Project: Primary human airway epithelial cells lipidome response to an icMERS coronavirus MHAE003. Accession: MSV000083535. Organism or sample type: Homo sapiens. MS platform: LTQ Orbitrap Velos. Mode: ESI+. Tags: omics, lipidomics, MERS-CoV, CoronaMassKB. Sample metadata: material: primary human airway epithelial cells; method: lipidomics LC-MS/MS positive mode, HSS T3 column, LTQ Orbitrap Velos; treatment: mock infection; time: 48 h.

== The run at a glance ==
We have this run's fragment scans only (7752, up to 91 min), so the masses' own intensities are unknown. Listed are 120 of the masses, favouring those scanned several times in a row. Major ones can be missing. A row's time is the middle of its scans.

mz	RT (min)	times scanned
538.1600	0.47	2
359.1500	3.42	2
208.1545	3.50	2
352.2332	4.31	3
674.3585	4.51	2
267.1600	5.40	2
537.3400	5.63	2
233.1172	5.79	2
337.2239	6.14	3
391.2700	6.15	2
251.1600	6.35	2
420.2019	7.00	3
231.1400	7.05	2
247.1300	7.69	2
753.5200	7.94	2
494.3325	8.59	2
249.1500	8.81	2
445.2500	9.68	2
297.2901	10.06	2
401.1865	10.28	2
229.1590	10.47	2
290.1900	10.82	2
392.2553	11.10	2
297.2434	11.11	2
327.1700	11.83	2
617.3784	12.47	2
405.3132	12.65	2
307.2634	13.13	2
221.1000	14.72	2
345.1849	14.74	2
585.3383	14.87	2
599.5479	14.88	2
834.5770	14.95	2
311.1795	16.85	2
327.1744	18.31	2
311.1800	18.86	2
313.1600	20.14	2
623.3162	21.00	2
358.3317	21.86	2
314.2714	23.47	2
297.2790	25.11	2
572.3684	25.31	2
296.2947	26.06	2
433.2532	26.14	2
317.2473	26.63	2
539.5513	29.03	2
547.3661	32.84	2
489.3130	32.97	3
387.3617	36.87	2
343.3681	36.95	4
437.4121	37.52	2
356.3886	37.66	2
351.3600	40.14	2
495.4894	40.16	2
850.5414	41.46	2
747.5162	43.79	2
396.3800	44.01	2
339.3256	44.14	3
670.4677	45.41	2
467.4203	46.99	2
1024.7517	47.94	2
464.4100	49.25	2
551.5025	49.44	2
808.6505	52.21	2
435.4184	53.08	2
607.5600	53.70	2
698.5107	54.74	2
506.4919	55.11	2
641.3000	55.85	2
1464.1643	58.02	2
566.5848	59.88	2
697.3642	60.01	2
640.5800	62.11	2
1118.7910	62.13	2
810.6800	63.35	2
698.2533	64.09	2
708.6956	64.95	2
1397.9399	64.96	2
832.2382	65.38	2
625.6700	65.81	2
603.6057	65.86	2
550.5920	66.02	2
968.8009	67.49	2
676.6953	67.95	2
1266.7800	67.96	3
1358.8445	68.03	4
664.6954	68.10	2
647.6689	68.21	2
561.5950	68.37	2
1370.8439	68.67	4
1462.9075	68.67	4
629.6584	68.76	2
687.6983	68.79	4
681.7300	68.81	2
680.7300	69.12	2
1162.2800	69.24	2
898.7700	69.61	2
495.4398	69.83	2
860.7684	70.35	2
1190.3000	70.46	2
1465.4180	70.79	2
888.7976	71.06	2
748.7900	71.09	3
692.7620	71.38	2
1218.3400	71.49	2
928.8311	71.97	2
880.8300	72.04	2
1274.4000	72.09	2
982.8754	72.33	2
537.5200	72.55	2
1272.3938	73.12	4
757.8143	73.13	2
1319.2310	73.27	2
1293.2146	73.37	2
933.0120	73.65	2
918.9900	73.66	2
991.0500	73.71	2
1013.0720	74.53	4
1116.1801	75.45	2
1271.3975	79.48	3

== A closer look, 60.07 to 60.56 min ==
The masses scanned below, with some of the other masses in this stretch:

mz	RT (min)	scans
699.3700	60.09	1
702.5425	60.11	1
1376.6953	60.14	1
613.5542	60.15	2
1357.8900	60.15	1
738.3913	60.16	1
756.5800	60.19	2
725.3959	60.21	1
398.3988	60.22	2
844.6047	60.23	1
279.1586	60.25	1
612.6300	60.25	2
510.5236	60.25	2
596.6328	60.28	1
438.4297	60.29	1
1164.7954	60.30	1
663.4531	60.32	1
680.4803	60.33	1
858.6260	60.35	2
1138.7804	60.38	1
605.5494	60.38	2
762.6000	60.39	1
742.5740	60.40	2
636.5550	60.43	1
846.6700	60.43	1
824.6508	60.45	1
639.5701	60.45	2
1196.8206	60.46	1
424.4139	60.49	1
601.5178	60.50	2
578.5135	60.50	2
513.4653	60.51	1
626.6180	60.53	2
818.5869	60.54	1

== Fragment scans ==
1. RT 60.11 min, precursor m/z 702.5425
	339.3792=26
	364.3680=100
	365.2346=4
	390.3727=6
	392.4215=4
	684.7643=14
Composition C39H77NO7P+; not identified further. Likely class: Glycerophospholipids. A better scan would help confirm this.
Annotated peaks: 390.3727 = C26H48NO+

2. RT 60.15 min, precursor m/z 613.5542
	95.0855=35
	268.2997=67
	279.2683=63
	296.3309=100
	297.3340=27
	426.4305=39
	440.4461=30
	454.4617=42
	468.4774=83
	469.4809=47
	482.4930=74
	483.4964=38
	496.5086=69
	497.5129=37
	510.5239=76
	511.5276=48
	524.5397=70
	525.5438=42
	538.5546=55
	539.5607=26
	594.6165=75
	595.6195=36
Fragments with one fitting formula: 95.0855 C7H11+.

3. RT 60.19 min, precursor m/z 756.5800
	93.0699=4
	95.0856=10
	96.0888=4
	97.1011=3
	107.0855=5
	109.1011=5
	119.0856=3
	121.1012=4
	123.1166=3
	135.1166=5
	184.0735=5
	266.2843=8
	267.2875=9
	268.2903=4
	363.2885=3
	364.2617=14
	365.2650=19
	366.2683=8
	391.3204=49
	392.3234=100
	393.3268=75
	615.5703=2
Fragments with one fitting formula: 109.1011 C8H13+, 95.0856 C7H11+.

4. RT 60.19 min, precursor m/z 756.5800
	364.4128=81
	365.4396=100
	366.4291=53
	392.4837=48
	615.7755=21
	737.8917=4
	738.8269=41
Best ion formula, uncertain: C43H81NO7P+. What was isolated is the M+2 isotope of that ion.

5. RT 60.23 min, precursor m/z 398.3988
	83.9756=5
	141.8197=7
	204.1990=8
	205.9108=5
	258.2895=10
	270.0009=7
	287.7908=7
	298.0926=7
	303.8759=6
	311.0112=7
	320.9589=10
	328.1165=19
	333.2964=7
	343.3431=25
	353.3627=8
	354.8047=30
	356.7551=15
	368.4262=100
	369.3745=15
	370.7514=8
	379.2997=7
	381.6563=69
Composition C25H52NO2+; not identified further. A better scan would help confirm this. Much of the strong signal is not assigned to this ion.

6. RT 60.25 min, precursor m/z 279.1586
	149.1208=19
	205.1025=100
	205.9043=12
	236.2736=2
Best ion formula, uncertain: C16H23O4+.

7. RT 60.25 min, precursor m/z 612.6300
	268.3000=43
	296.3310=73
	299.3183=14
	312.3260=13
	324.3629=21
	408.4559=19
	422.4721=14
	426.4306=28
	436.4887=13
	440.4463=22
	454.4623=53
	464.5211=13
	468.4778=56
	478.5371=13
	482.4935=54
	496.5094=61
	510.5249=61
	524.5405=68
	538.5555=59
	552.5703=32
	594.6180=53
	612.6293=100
Mass differences fit H2O to 594.6180. Ranked ion formulas (unconfirmed): C39H82NO3+, score 0.88. If right, neutral C39H81NO3, [M+H]+. Under C39H82NO3+: assigned product ions: 594.6180 C39H80NO2+, 552.5703 C36H74NO2+, 538.5555 C35H72NO2+, 524.5405 C34H70NO2+, 510.5249 C33H68NO2+, 496.5094 C32H66NO2+, 482.4935 C31H64NO2+, 478.5371 C33H68N+, 468.4778 C30H62NO2+, 464.5211 C32H66N+, 454.4623 C29H60NO2+, 440.4463 C28H58NO2+, 436.4887 C30H62N+, 426.4306 C27H56NO2+, 422.4721 C29H60N+, 408.4559 C28H58N+, 324.3629 C22H46N+, 312.3260 C20H42NO+, 296.3310 C20H42N+, 268.3000 C18H38N+.

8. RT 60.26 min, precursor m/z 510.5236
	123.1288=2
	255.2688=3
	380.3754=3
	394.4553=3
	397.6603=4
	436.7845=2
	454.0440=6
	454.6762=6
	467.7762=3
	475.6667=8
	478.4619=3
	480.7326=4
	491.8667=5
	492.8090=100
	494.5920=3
Composition C33H68NO2+; not identified further. A better scan would help confirm this. Much of the strong signal is not assigned to this ion.

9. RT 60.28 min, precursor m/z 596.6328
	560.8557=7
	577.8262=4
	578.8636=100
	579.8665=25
Best ion formula, uncertain: C39H82NO2+.

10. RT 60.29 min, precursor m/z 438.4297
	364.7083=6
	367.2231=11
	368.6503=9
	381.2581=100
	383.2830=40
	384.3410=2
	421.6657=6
Composition C28H56NO2+; not identified further. A better scan would help confirm this.

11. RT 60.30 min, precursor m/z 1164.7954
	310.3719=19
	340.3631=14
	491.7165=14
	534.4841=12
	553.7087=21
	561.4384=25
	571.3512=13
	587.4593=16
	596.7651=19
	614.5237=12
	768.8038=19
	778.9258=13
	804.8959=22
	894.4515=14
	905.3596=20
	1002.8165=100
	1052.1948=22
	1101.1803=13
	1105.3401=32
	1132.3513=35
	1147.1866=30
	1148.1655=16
Best ion formula, uncertain: C58H106N11O13+.

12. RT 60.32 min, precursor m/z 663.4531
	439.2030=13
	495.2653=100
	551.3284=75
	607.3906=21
[M+H]+ of C42H63O4P, probably Tris(2,4-di-tert-butylphenyl)phosphate, CC(C)(C)c1ccc(OP(=O)(Oc2ccc(C(C)(C)C)cc2C(C)(C)C)Oc2ccc(C(C)(C)C)cc2C(C)(C)C)c(C(C)(C)C)c1.
Structure candidates for C42H63O4P [M+H]+, most likely first: Tris(2,4-di-tert-butylphenyl)phosphate, CC(C)(C)c1ccc(OP(=O)(Oc2ccc(C(C)(C)C)cc2C(C)(C)C)Oc2ccc(C(C)(C)C)cc2C(C)(C)C)c(C(C)(C)C)c1, p=80%; tris(3,5-ditert-butylphenyl) phosphate, CC(C)(C)c1cc(OP(=O)(Oc2cc(C(C)(C)C)cc(C(C)(C)C)c2)Oc2cc(C(C)(C)C)cc(C(C)(C)C)c2)cc(C(C)(C)C)c1, p=4%; none of these, p=16%
Annotated peaks: 607.3906 = C38H56O4P+ loss of C4H8; 551.3284 = C34H48O4P+ loss of C8H16; 495.2653 = C30H40O4P+ loss of C12H24; 439.2030 = C26H32O4P+

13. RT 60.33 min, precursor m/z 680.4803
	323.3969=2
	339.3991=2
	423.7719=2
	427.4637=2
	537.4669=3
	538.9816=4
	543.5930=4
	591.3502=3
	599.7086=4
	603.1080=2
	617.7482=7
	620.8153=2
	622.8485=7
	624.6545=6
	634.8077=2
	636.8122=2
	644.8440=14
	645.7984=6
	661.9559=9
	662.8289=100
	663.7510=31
Composition C42H67NO4P+; not identified further. Another ion of the same compound would help confirm this. Much of the strong signal is not assigned to this ion.

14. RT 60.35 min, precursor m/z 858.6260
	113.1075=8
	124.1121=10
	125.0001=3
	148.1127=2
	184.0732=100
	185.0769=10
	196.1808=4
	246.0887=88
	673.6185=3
Fragments with one fitting formula: 124.1121 C8H14N+, 113.1075 C6H13N2+.

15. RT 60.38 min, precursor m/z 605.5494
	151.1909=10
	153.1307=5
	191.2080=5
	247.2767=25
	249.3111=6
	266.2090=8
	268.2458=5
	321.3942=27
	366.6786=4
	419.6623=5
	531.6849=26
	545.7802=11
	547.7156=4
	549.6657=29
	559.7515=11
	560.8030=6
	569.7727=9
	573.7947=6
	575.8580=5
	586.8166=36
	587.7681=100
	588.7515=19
Composition C39H73O4+; not identified further. A better scan would help confirm this.

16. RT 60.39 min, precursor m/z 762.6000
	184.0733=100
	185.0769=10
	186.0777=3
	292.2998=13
Fragments are those of a phosphatidylcholine. Mass fits PC 34:0, C42H84NO8P, as [M+H]+.
Annotated peaks: 292.2998 = C20H38N+; 184.0733 = C5H15NO4P+

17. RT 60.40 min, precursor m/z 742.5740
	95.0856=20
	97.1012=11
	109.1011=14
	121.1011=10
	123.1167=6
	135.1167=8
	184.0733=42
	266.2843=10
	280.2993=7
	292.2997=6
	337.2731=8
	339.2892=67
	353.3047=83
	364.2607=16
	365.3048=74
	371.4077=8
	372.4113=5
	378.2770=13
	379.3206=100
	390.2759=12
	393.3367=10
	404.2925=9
Ion C42H81NO7P+, likely [M+H]+ of C42H80NO7P; structure open. Likely class: Glycerophospholipids.
Annotated peaks: 393.3367 = C25H45O3+; 390.2759 = C20H41NO4P+; 379.3206 = C24H43O3+; 365.3048 = C23H41O3+; 364.2607 = C18H39NO4P+; 353.3047 = C22H41O3+; 339.2892 = C21H39O3+; 337.2731 = C21H37O3+; 292.2997 = C20H38N+; 280.2993 = C19H38N+; 266.2843 = C18H36N+; 184.0733 = C5H15NO4P+; 135.1167 = C10H15+; 123.1167 = C9H15+; 121.1011 = C9H13+; 109.1011 = C8H13+; 97.1012 = C7H13+; 95.0856 = C7H11+

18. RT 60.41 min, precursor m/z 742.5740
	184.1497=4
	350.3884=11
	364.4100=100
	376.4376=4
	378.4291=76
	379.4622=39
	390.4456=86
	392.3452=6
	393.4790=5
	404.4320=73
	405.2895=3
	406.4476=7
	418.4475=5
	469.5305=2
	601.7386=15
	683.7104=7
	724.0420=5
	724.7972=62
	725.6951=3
Best ion formula, uncertain: C42H81NO7P+. Much of the strong signal is not assigned to this ion.

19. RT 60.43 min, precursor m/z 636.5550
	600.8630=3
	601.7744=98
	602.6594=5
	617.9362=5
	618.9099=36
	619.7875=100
Composition C39H74NO5+; not identified further. A better scan would help confirm this. Much of the strong signal is not assigned to this ion.

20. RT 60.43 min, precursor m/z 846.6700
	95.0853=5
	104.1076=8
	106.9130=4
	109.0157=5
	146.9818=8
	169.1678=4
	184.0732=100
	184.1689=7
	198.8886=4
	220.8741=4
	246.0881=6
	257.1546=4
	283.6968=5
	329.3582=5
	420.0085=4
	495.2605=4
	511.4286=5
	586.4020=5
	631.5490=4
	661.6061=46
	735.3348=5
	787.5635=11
Fragments with one fitting formula: 104.1076 C5H14NO+, 95.0853 C7H11+.

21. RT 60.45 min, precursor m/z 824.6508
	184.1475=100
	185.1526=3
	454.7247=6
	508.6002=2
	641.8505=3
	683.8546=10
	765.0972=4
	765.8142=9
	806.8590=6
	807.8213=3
Best ion formula, uncertain: C48H91NO7P+. A better scan would help confirm this.

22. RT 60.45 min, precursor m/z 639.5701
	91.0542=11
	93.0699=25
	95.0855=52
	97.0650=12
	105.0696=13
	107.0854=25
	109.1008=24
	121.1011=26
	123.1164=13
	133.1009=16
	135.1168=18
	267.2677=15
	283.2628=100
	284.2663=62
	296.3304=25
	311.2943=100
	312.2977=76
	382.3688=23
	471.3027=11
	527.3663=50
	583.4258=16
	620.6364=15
Reads as inorganic or metal-containing ion. A better scan would help confirm this.

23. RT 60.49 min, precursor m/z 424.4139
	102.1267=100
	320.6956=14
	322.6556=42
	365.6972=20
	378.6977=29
Best ion formula, uncertain: C27H54NO2+.

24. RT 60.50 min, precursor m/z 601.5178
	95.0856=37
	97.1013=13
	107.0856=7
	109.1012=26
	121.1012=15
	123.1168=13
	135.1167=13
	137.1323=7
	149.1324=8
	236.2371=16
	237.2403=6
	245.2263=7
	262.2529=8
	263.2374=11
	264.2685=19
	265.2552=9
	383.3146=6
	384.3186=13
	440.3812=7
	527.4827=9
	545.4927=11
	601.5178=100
Ion C39H69O4+, likely [M+H-H2O]+ of C39H70O5; structure open. Likely class: Glycerolipids.
Annotated peaks: 601.5178 = C39H69O4+ precursor; 545.4927 = C36H65O3+ loss of C3H4O; 527.4827 = C36H63O2+ loss of C3H6O2; 383.3146 = C23H43O4+; 263.2374 = C18H31O+; 245.2263 = C18H29+; 149.1324 = C11H17+; 137.1323 = C10H17+; 135.1167 = C10H15+; 123.1168 = C9H15+; 121.1012 = C9H13+; 109.1012 = C8H13+; 107.0856 = C8H11+; 97.1013 = C7H13+; 95.0856 = C7H11+

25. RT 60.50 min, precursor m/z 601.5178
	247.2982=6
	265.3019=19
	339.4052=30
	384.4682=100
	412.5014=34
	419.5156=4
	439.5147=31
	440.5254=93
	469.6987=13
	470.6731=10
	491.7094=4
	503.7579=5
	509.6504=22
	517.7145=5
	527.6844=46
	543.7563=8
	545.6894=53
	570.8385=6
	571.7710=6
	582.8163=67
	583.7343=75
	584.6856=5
Composition C39H69O4+; not identified further. A better scan would help confirm this. Much of the strong signal is not assigned to this ion.

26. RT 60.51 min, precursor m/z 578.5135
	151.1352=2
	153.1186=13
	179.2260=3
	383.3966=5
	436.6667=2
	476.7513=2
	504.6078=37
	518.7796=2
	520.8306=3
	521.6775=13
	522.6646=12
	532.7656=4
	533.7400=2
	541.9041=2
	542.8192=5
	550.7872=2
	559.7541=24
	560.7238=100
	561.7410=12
Composition C36H68NO4+; not identified further. A better scan would help confirm this.

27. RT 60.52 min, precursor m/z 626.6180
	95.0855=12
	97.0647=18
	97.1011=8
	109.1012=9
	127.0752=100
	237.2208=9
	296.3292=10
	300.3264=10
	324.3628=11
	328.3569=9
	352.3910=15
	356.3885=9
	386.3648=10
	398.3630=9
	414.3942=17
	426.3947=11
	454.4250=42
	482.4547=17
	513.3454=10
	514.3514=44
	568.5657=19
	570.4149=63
Fragments with one fitting formula: 109.1012 C8H13+, 97.1011 C7H13+, 95.0855 C7H11+.

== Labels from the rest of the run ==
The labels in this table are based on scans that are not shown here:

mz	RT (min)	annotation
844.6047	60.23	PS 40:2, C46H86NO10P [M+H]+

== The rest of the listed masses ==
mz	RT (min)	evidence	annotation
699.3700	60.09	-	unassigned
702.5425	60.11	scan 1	probably C39H77NO7P+
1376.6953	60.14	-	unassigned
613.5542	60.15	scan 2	unassigned
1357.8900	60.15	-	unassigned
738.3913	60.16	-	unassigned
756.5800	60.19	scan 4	perhaps an isotope peak of C43H81NO7P+
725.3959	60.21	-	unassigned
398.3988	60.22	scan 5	probably C25H52NO2+ (the spectrum may be mixed)
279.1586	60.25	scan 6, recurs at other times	tentatively C16H23O4+ (perhaps background, or a peak's tail)
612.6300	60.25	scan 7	unassigned
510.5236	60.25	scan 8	probably C33H68NO2+ (the spectrum may be mixed)
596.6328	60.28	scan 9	tentatively C39H82NO2+
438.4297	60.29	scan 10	probably C28H56NO2+
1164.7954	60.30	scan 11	tentatively C58H106N11O13+
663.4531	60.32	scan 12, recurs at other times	likely Tris(2,4-di-tert-butylphenyl)phosphate, C42H63O4P [M+H]+, usually a lab contaminant (perhaps background, or a peak's tail)
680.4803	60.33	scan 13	probably C42H67NO4P+ (the spectrum may be mixed)
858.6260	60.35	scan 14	unassigned
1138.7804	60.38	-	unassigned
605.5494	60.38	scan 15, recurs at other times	probably C39H73O4+ (perhaps background, or a peak's tail)
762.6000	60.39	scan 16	PC 34:0, C42H84NO8P [M+H]+
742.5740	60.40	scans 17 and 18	probably C42H80NO7P [M+H]+
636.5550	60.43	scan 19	probably C39H74NO5+ (the spectrum may be mixed)
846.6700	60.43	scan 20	unassigned
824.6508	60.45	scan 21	tentatively C48H91NO7P+
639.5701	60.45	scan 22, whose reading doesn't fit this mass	unassigned
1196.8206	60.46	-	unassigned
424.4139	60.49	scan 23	tentatively C27H54NO2+
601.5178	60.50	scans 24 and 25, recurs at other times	probably C39H70O5 [M+H-H2O]+ (perhaps background, or a peak's tail)
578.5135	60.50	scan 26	probably C36H68NO4+
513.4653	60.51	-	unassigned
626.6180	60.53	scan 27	unassigned
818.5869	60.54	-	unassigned